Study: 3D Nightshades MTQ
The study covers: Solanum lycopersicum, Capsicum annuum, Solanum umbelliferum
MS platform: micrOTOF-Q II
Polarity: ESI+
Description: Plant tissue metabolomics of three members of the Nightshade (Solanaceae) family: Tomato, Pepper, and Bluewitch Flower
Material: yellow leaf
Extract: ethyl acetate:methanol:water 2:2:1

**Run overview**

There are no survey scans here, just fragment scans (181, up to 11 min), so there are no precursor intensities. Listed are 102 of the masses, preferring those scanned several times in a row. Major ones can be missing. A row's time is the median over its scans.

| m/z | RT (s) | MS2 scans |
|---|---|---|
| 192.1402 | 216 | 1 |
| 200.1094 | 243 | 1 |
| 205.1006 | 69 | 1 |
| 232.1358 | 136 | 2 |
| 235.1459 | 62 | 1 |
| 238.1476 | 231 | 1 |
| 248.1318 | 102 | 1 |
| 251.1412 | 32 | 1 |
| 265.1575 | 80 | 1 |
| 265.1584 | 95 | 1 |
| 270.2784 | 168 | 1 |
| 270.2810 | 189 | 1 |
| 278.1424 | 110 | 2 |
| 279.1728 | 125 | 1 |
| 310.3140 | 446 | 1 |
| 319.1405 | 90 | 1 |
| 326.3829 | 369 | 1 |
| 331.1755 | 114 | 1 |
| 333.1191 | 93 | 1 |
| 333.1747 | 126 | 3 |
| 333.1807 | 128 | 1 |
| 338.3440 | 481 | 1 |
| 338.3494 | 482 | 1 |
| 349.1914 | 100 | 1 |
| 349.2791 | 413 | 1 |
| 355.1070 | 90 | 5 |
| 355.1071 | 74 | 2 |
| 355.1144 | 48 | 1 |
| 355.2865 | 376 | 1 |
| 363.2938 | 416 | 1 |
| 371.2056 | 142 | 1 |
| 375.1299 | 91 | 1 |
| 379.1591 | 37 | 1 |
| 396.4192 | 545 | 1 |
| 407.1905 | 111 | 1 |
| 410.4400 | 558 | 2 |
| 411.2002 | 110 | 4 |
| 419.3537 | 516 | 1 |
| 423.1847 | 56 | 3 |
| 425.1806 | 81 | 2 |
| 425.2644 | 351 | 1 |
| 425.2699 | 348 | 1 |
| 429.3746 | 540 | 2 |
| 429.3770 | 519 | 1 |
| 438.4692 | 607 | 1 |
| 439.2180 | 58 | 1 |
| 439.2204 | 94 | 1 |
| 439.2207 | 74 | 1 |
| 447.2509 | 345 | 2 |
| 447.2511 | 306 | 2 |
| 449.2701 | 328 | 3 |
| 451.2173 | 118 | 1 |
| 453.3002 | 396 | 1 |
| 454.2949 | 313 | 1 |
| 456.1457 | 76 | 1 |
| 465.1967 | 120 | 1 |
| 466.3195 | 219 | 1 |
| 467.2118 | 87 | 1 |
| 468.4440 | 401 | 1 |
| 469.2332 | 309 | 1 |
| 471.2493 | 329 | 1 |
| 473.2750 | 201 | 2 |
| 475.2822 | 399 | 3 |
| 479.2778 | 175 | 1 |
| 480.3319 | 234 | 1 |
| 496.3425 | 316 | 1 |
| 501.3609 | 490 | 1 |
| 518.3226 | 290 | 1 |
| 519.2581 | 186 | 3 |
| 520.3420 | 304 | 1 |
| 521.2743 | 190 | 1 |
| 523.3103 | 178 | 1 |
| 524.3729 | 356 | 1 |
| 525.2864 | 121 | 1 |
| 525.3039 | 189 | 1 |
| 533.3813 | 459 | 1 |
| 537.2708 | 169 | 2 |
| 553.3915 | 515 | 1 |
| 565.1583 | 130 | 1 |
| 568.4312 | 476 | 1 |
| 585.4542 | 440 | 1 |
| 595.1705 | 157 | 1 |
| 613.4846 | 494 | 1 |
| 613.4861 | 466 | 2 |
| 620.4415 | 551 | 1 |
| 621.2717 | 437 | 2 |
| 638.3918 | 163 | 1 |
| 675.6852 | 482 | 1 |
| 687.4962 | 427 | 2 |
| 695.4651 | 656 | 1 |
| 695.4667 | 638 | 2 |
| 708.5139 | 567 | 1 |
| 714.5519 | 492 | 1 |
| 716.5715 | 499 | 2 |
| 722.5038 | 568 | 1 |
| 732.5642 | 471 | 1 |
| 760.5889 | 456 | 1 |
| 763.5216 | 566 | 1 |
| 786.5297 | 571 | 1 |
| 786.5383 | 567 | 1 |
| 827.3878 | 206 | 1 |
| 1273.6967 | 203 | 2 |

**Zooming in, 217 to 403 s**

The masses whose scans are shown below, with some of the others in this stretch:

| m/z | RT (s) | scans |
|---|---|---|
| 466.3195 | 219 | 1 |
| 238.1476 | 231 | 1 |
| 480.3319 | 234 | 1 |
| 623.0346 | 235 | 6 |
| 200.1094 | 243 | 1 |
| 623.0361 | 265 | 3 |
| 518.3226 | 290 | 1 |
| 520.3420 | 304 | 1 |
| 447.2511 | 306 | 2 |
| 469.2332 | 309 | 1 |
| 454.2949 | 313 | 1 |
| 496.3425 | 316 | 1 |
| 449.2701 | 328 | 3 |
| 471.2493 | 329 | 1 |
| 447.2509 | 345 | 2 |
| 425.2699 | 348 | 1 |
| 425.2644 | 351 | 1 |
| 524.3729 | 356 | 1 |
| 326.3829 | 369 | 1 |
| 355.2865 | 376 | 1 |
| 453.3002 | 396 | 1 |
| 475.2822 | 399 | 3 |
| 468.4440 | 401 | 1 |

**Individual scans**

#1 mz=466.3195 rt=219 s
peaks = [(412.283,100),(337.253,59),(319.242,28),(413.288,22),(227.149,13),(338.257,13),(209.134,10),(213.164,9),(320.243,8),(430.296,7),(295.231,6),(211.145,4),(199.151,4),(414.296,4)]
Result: [M+H]+ of C26H43NO6; best candidate, uncertain: glycocholic acid, CC(CCC(=O)NCC(=O)O)C1CCC2C3C(O)CC4CC(O)CCC4(C)C3CC(O)C12C. Estimated probability 0.56. Likely class: Steroids and steroid derivatives.
Assigned peaks: 430.296 C26H40NO4+ loss of 2 H2O; 412.283 C26H38NO3+ loss of 3 H2O; 337.253 C24H33O+; 319.242 C24H31+; 213.164 C16H21+; 209.134 C16H17+
Chance of each structure for C26H43NO6 [M+H]+: 0.56 glycocholic acid, CC(CCC(=O)NCC(=O)O)C1CCC2C3C(O)CC4CC(O)CCC4(C)C3CC(O)C12C; 0.06 CC(CCC(=O)NCC(=O)O)C1CCC2C3(O)CCC4CC(O)CCC4(C)C3CC(O)C12C; 0.38 other

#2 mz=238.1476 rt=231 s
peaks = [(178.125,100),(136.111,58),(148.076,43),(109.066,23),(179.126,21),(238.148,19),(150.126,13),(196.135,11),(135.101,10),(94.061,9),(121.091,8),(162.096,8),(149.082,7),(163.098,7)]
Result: Ion C13H20NO3+, likely [M+H]+ of C13H19NO3; structure open. Estimated probability 0.81.
Assigned peaks: 196.135 C11H18NO2+ loss of C2H2O; 150.126 C10H16N+ loss of C3H4O3; 148.076 C9H10NO+ loss of C4H10O2; 136.111 C9H14N+; 135.101 C6H15O3+; 109.066 C7H9O+

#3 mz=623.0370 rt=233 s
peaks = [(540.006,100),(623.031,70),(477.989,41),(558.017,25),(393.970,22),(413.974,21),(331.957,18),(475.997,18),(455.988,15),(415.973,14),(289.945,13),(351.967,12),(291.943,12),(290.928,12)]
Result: Likely inorganic or metal-containing ion. This scan alone may not settle the call. Estimated probability 0.78.

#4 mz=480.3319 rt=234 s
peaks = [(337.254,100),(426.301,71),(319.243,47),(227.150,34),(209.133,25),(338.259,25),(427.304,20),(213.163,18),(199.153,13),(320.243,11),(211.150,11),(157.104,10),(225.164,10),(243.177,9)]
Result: [M+H]+ of C27H45NO6; probably Ala-CA, CC(NC(=O)CCC(C)C1CCC2C3C(O)CC4CC(O)CCC4(C)C3CC(O)C12C)C(=O)O or a near isomer. Estimated probability 0.90. Likely class: Steroids and steroid derivatives.
Assigned peaks: 426.301 C27H40NO3+ loss of 3 H2O; 337.254 C24H33O+; 320.243 C16H34NO5+; 319.243 C24H31+; 243.177 C17H23O+; 225.164 C17H21+; 213.163 C16H21+; 211.150 C16H19+; 209.133 C16H17+
Chance of each structure for C27H45NO6 [M+H]+: 0.21 Ala-CA, CC(NC(=O)CCC(C)C1CCC2C3C(O)CC4CC(O)CCC4(C)C3CC(O)C12C)C(=O)O; 0.09 CC(CCC(=O)NCCC(=O)O)C1CCC2C3C(O)CC4CC(O)CCC4(C)C3CC(O)C12C; 0.04 Cholylsarcosine, CC(CCC(=O)N(C)CC(=O)O)C1CCC2C3C(O)CC4CC(O)CCC4(C)C3CC(O)C12C; 0.66 other

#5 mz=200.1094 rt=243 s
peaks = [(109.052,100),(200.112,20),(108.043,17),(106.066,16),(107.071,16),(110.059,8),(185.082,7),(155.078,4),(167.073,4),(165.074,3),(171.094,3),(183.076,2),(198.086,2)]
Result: Tentatively 3-(4-methylanilino)phenol, Cc1ccc(Nc2cccc(O)c2)cc1 or a related isomer (C13H13NO, [M+H]+). Estimated probability 0.51. Likely class: Benzene and substituted derivatives.
Assigned peaks: 110.059 C6H8NO+ loss of C7H6; 108.043 C6H6NO+ loss of C7H8; 106.066 C7H8N+ loss of C6H6O

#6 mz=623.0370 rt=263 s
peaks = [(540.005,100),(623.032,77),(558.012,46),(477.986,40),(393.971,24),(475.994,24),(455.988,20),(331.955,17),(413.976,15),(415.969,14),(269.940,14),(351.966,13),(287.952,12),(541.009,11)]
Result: Likely inorganic or metal-containing ion. This scan alone may not settle the call. Estimated probability 0.78.

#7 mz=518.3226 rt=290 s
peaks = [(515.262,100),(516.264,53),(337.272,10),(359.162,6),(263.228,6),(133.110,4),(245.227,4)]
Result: Ion formula probably C26H49NO7P+. Much of the strong signal is not assigned to this ion.

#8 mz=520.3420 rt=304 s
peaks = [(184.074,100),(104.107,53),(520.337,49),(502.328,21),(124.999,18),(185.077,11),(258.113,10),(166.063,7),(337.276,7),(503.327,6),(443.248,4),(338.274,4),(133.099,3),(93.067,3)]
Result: Ion C26H51NO7P+, likely [M+H]+ of C26H50NO7P; structure open. Estimated probability 0.97. Likely class: Glycerophospholipids.
Assigned peaks: 520.337 C26H51NO7P+ precursor; 502.328 C26H49NO6P+ loss of H2O; 337.276 C21H37O3+; 166.063 C5H13NO3P+; 124.999 C2H6O4P+; 104.107 C5H14NO+

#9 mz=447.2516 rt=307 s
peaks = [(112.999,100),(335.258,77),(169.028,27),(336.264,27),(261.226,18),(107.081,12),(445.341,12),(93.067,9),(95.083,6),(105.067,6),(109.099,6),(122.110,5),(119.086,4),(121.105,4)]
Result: Ion C22H40O7P+, likely [M+H]+ of C22H39O7P; structure open. Estimated probability 0.91. Likely class: Glycerophospholipids. This scan alone may not settle the call.
Assigned peaks: 335.258 C21H35O3+; 119.086 C9H11+; 112.999 CH6O4P+
Chance of each structure for C22H39O7P [M+H]+: 0.18 CCC=CCC=CCC=CCCCCCCCC(=O)OCC(O)COP(=O)(O)OC (in silico); 0.82 other

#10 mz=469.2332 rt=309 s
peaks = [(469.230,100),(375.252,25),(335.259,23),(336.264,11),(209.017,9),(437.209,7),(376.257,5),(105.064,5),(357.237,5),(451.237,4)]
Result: Comes out with scan 9, and the two masses fit one molecule, C22H39O7P, as [M+H]+ there and [M+Na]+ here. The ion is then C22H39NaO7P+.
Assigned peaks: 469.230 C22H39NaO7P+ precursor; 437.209 C21H35NaO6P+ loss of CH4O; 375.252 C21H36NaO4+ loss of CH3O3P

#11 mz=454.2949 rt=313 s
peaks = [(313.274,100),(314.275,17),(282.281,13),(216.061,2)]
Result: Probably LPE 16:0, C21H44NO7P, as [M+H]+. Estimated probability 0.84.
Assigned peaks: 313.274 C19H37O3+; 282.281 C18H36NO+

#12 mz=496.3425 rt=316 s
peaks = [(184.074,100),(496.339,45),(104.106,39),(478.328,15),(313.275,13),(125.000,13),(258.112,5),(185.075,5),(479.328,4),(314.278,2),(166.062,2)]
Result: Ion formula C24H51NO7P+; adduct and structure open. Estimated probability 0.99. Likely class: Glycerophospholipids.
Assigned peaks: 496.339 C24H51NO7P+ precursor; 478.328 C24H49NO6P+ loss of H2O; 313.275 C19H37O3+; 125.000 C2H6O4P+; 104.106 C5H14NO+

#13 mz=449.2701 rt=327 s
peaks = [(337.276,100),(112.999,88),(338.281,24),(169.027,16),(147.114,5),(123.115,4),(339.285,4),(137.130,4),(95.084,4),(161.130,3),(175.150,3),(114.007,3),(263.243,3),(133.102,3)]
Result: Tentatively CCCCCC=CCC=CCCCCCCCC(=O)OCC(O)COP(=O)(O)OC or a related isomer (C22H41O7P, [M+H]+). Estimated probability 0.58. Likely class: Glycerophospholipids.
Assigned peaks: 337.276 C21H37O3+; 112.999 CH6O4P+

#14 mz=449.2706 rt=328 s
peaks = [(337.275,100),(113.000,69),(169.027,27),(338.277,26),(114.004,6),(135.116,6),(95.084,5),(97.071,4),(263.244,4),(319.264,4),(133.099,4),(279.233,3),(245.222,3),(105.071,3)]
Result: Tentatively CCCCCC=CCC=CCCCCCCCC(=O)OCC(O)COP(=O)(O)OC or a related isomer (C22H41O7P, [M+H]+). Estimated probability 0.57. Likely class: Glycerophospholipids.
Assigned peaks: 337.275 C21H37O3+; 319.264 C21H35O2+; 135.116 C10H15+; 113.000 CH6O4P+; 95.084 C7H11+

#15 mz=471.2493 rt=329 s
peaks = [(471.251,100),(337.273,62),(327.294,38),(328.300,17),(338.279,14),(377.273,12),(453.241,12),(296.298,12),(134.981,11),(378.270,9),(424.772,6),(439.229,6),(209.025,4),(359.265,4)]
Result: Comes out with scan 13, and together they fit one molecule, C22H41O7P, as [M+H]+ there and [M+Na]+ here. So this ion is probably C22H41NaO7P+.
Assigned peaks: 471.251 C22H41NaO7P+ precursor; 453.241 C22H39NaO6P+ loss of H2O; 134.981 CH5NaO4P+
Chance of each structure for C22H41O7P [M+Na]+: 0.39 CCCCCC=CCC=CCCCCCCCC(=O)OCC(O)COP(=O)(O)OC; 0.05 CCCCCC=CCC=CCCCCCCCC(=O)OC(CO)COP(=O)(O)OC (in silico); 0.56 other

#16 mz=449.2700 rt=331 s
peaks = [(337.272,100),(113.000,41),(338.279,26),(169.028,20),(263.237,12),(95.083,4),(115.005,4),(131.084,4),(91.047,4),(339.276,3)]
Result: Tentatively CCCCCC=CCC=CCCCCCCCC(=O)OCC(O)COP(=O)(O)OC or a related isomer (C22H41O7P, [M+H]+). Estimated probability 0.59. Likely class: Glycerophospholipids.
Assigned peaks: 337.272 C21H37O3+; 263.237 C18H31O+; 131.084 C10H11+; 113.000 CH6O4P+

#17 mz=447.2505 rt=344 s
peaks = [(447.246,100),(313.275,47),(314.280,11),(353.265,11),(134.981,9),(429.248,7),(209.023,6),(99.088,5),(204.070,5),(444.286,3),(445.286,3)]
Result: Tentatively CCCCCCCCCCCCCCCC(=O)OCC(O)COP(=O)(O)OC or a related isomer (C20H41O7P, [M+Na]+). Estimated probability 0.62. Likely class: Glycerophospholipids.
Assigned peaks: 447.246 C20H41NaO7P+ precursor; 353.265 C19H38NaO4+ loss of CH3O3P; 313.275 C19H37O3+; 134.981 CH5NaO4P+

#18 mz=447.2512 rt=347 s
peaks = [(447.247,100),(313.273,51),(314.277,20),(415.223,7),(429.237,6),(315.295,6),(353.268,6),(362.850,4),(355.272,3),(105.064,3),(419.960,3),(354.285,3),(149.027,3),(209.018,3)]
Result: Tentatively CCCCCCCCCCCCCCCC(=O)OCC(O)COP(=O)(O)OC or a related isomer (C20H41O7P, [M+Na]+). Estimated probability 0.61. Likely class: Glycerophospholipids.
Assigned peaks: 447.247 C20H41NaO7P+ precursor; 429.237 C20H39NaO6P+ loss of H2O; 415.223 C19H37NaO6P+ loss of CH4O; 353.268 C19H38NaO4+ loss of CH3O3P; 313.273 C19H37O3+; 209.018 C4H11NaO6P+

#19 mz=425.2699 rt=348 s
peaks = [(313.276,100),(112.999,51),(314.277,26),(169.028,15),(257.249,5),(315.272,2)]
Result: Comes out with scan 17, and together they fit one molecule, C20H41O7P, as [M+Na]+ there and [M+H]+ here. Tentatively CCCCCCCCCCCCCCCC(=O)OCC(O)COP(=O)(O)OC or a related isomer (C20H41O7P, [M+H]+). Estimated probability 0.60. Likely class: Glycerophospholipids.
Assigned peaks: 313.276 C19H37O3+; 257.249 C16H33O2+; 112.999 CH6O4P+

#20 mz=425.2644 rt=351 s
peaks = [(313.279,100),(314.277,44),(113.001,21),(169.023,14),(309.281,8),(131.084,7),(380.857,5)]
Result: Ion formula probably C20H42O7P+. Another ion of the same compound would help confirm this. Much of the strong signal is not assigned to this ion.

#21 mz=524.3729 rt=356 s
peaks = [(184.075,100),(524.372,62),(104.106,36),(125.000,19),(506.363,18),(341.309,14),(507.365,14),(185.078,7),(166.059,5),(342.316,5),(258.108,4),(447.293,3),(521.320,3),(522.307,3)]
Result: Ion formula C26H55NO7P+; adduct and structure open. Estimated probability 0.92. Likely class: Glycerophospholipids. This scan alone may not settle the call.
Assigned peaks: 524.372 C26H55NO7P+ precursor; 506.363 C26H53NO6P+ loss of H2O; 342.316 C24H40N+; 258.108 C8H21NO6P+; 125.000 C2H6O4P+; 104.106 C5H14NO+

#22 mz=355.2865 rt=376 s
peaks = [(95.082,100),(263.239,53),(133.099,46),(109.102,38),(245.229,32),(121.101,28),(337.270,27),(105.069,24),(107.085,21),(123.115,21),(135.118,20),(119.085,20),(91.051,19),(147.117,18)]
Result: Ion formula C21H39O4+; adduct and structure open. Estimated probability 1.00. Likely class: Fatty Acyls.
Assigned peaks: 263.239 C18H31O+ loss of C3H8O3; 245.229 C18H29+; 147.117 C11H15+; 135.118 C10H15+; 133.099 C10H13+; 123.115 C9H15+; 121.101 C9H13+; 119.085 C9H11+; 109.102 C8H13+; 107.085 C8H11+; 105.069 C8H9+

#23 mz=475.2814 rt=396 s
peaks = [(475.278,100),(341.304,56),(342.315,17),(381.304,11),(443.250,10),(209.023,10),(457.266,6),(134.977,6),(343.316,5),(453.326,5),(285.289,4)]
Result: Ion C22H45NaO7P+, likely [M+Na]+ of C22H45O7P; structure open. Estimated probability 0.77. Likely class: Glycerophospholipids.
Assigned peaks: 475.278 C22H45NaO7P+ precursor; 457.266 C22H43NaO6P+ loss of H2O; 443.250 C21H41NaO6P+ loss of CH4O; 341.304 C21H41O3+
Chance of each structure for C22H45O7P [M+Na]+: 0.46 CCCCCCCCCCCCCCCCCC(=O)OCC(O)COP(=O)(O)OC; 0.03 CCCCCCCCCCCCCCCCCC(=O)OC(CO)COP(=O)(O)OC (in silico); 0.51 other

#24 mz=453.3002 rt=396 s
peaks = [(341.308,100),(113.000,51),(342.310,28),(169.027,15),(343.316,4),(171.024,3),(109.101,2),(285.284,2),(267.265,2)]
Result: Comes out with scan 23, and the two masses fit one molecule, C22H45O7P, as [M+Na]+ there and [M+H]+ here. Tentatively CCCCCCCCCCCCCCCCCC(=O)OCC(O)COP(=O)(O)OC or a related isomer (C22H45O7P, [M+H]+). Estimated probability 0.66. Likely class: Glycerophospholipids.
Assigned peaks: 341.308 C21H41O3+; 113.000 CH6O4P+

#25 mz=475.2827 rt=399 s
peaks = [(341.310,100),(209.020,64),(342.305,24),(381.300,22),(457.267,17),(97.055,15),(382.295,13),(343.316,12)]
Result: Comes out with scan 24, and the two masses fit one molecule, C22H45O7P, as [M+H]+ there and [M+Na]+ here. So this ion is probably C22H45NaO7P+.
Assigned peaks: 457.267 C22H43NaO6P+ loss of H2O; 381.300 C21H42NaO4+ loss of CH3O3P

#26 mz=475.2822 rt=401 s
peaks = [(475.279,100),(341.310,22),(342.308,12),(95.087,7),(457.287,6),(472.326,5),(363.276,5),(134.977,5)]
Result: Appears at about the same time as scan 24, and together they fit one molecule, C22H45O7P, as [M+H]+ there and [M+Na]+ here. So this ion is probably C22H45NaO7P+.

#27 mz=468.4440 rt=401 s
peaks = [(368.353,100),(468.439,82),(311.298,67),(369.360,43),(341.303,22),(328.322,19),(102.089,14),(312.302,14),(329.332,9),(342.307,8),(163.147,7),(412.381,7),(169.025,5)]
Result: Tentatively CCCCCCCCCCCCCCCCCC(=O)OCCN1C(C)(C)CC(O)CC1(C)C or a related isomer (C29H57NO3, [M+H]+). Estimated probability 0.66.
Assigned peaks: 468.439 C29H58NO3+ precursor; 412.381 C25H50NO3+ loss of C4H8; 368.353 C23H46NO2+; 341.303 C21H41O3+; 328.322 C20H42NO2+; 311.298 C20H39O2+; 163.147 C12H19+

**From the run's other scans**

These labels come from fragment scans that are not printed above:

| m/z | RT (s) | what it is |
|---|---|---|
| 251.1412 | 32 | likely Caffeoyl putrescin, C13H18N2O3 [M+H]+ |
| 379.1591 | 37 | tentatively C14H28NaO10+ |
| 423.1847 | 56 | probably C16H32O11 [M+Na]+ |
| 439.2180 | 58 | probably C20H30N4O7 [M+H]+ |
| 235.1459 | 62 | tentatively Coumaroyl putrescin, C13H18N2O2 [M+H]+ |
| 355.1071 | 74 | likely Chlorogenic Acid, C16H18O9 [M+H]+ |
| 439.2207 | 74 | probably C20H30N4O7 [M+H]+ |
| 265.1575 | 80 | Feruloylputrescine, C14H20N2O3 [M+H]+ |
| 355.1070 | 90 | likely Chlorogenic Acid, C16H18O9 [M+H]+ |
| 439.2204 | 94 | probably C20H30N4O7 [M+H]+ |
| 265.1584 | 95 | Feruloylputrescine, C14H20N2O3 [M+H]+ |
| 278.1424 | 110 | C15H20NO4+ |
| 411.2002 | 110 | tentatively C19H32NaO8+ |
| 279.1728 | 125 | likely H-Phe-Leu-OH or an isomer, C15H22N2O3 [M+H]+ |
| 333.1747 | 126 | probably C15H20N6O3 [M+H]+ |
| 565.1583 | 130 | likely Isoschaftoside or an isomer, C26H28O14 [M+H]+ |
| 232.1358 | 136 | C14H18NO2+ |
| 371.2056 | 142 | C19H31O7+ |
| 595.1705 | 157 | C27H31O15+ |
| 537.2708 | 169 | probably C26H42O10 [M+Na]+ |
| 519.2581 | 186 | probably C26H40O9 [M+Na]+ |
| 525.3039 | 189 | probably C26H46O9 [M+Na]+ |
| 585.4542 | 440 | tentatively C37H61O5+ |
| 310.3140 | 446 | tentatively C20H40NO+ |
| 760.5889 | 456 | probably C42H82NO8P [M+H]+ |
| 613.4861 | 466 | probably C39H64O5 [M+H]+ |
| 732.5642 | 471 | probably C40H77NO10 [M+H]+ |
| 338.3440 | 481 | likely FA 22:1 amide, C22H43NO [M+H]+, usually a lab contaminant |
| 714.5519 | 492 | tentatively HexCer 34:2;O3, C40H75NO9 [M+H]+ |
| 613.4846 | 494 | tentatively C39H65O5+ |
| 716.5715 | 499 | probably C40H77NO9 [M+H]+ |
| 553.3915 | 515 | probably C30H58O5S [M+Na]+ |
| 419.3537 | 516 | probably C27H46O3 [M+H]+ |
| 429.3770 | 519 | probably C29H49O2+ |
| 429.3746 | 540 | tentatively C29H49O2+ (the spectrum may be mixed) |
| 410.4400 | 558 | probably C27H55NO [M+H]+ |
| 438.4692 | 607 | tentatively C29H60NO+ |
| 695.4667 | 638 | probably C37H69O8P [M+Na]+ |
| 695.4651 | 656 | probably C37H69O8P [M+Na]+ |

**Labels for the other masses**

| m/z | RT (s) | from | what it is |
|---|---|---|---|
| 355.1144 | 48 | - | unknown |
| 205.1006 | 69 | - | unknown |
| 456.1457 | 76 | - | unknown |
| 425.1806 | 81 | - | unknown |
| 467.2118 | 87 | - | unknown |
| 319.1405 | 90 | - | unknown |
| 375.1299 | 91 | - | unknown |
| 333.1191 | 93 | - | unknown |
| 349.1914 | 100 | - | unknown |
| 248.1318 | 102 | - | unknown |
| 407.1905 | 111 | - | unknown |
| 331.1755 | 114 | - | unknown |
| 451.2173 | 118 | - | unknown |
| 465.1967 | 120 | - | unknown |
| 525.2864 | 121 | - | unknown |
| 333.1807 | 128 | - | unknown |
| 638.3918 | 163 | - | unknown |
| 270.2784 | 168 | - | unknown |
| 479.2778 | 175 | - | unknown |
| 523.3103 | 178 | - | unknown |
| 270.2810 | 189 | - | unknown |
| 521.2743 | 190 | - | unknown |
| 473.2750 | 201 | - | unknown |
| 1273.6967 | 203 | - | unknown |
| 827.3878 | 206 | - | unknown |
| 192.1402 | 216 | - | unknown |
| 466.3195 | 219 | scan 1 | tentatively glycocholic acid, C26H43NO6 [M+H]+ |
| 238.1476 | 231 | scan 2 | probably C13H19NO3 [M+H]+ |
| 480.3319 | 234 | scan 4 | likely Ala-CA or an isomer, C27H45NO6 [M+H]+ |
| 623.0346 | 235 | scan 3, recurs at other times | probably an inorganic or metal-containing ion (perhaps background, or a peak's tail) |
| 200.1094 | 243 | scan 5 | tentatively 3-(4-methylanilino)phenol or an isomer, C13H13NO [M+H]+ |
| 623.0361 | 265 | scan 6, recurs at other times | probably an inorganic or metal-containing ion (perhaps background, or a peak's tail) |
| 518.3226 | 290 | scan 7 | tentatively C26H49NO7P+ (the spectrum may be mixed) |
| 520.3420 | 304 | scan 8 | probably C26H50NO7P [M+H]+ |
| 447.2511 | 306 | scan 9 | probably C22H39O7P [M+H]+ |
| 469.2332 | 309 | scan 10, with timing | probably [M+Na]+ of the molecule that gives 447.2511 (C22H39O7P) |
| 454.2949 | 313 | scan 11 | likely LPE 16:0, C21H44NO7P [M+H]+ |
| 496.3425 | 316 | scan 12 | C24H51NO7P+ |
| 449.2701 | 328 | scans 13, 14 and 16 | tentatively CCCCCC=CCC=CCCCCCCCC(=O)OCC(O)COP(=O)(O)OC or an isomer, C22H41O7P [M+H]+ |
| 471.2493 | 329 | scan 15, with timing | probably [M+Na]+ of the molecule that gives 449.2701 (tentatively CCCCCC=CCC=CCCCCCCCC(=O)OCC(O)COP(=O)(O)OC or an isomer) |
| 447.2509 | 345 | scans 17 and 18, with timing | probably [M+Na]+ of the molecule that gives 425.2699 (tentatively CCCCCCCCCCCCCCCC(=O)OCC(O)COP(=O)(O)OC or an isomer) |
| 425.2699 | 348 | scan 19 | tentatively CCCCCCCCCCCCCCCC(=O)OCC(O)COP(=O)(O)OC or an isomer, C20H41O7P [M+H]+ |
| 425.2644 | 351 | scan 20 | tentatively C20H42O7P+ (the spectrum may be mixed) |
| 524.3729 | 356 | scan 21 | probably C26H55NO7P+ |
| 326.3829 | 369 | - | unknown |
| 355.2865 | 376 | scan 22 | C21H39O4+ |
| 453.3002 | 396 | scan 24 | tentatively CCCCCCCCCCCCCCCCCC(=O)OCC(O)COP(=O)(O)OC or an isomer, C22H45O7P [M+H]+ |
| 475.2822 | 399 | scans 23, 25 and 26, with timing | probably [M+Na]+ of the molecule that gives 453.3002 (tentatively CCCCCCCCCCCCCCCCCC(=O)OCC(O)COP(=O)(O)OC or an isomer) |
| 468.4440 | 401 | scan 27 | tentatively CCCCCCCCCCCCCCCCCC(=O)OCCN1C(C)(C)CC(O)CC1(C)C or an isomer, C29H57NO3 [M+H]+, usually a lab contaminant |
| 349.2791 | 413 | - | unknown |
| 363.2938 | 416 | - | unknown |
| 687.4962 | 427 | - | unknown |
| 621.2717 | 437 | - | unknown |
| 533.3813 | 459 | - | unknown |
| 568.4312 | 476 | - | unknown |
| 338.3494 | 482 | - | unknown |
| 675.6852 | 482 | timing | probably [2M+H]+ of the molecule that gives 338.3440 (likely FA 22:1 amide), usually a lab contaminant |
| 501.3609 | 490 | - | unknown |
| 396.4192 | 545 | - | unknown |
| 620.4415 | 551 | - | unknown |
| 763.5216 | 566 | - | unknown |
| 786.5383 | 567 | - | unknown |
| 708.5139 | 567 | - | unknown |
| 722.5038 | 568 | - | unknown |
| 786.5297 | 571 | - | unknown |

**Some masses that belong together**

- At 306 s, 2 masses probably come from one molecule, C22H39O7P: 447.2511 [M+H]+ and 469.2332 [M+Na]+.
- At 328 s, 2 masses probably come from one molecule, tentatively CCCCCC=CCC=CCCCCCCCC(=O)OCC(O)COP(=O)(O)OC or an isomer (C22H41O7P): 449.2701 [M+H]+ and 471.2493 [M+Na]+.
- At 348 s, 2 masses probably come from one molecule, tentatively CCCCCCCCCCCCCCCC(=O)OCC(O)COP(=O)(O)OC or an isomer (C20H41O7P): 425.2699 [M+H]+ and 447.2509 [M+Na]+.
- At 396 s, 2 masses probably come from one molecule, tentatively CCCCCCCCCCCCCCCCCC(=O)OCC(O)COP(=O)(O)OC or an isomer (C22H45O7P): 453.3002 [M+H]+ and 475.2822 [M+Na]+.
- At 481 s, 2 masses probably come from one molecule, likely FA 22:1 amide (C22H43NO), usually a lab contaminant: 338.3440 [M+H]+ and 675.6852 [2M+H]+.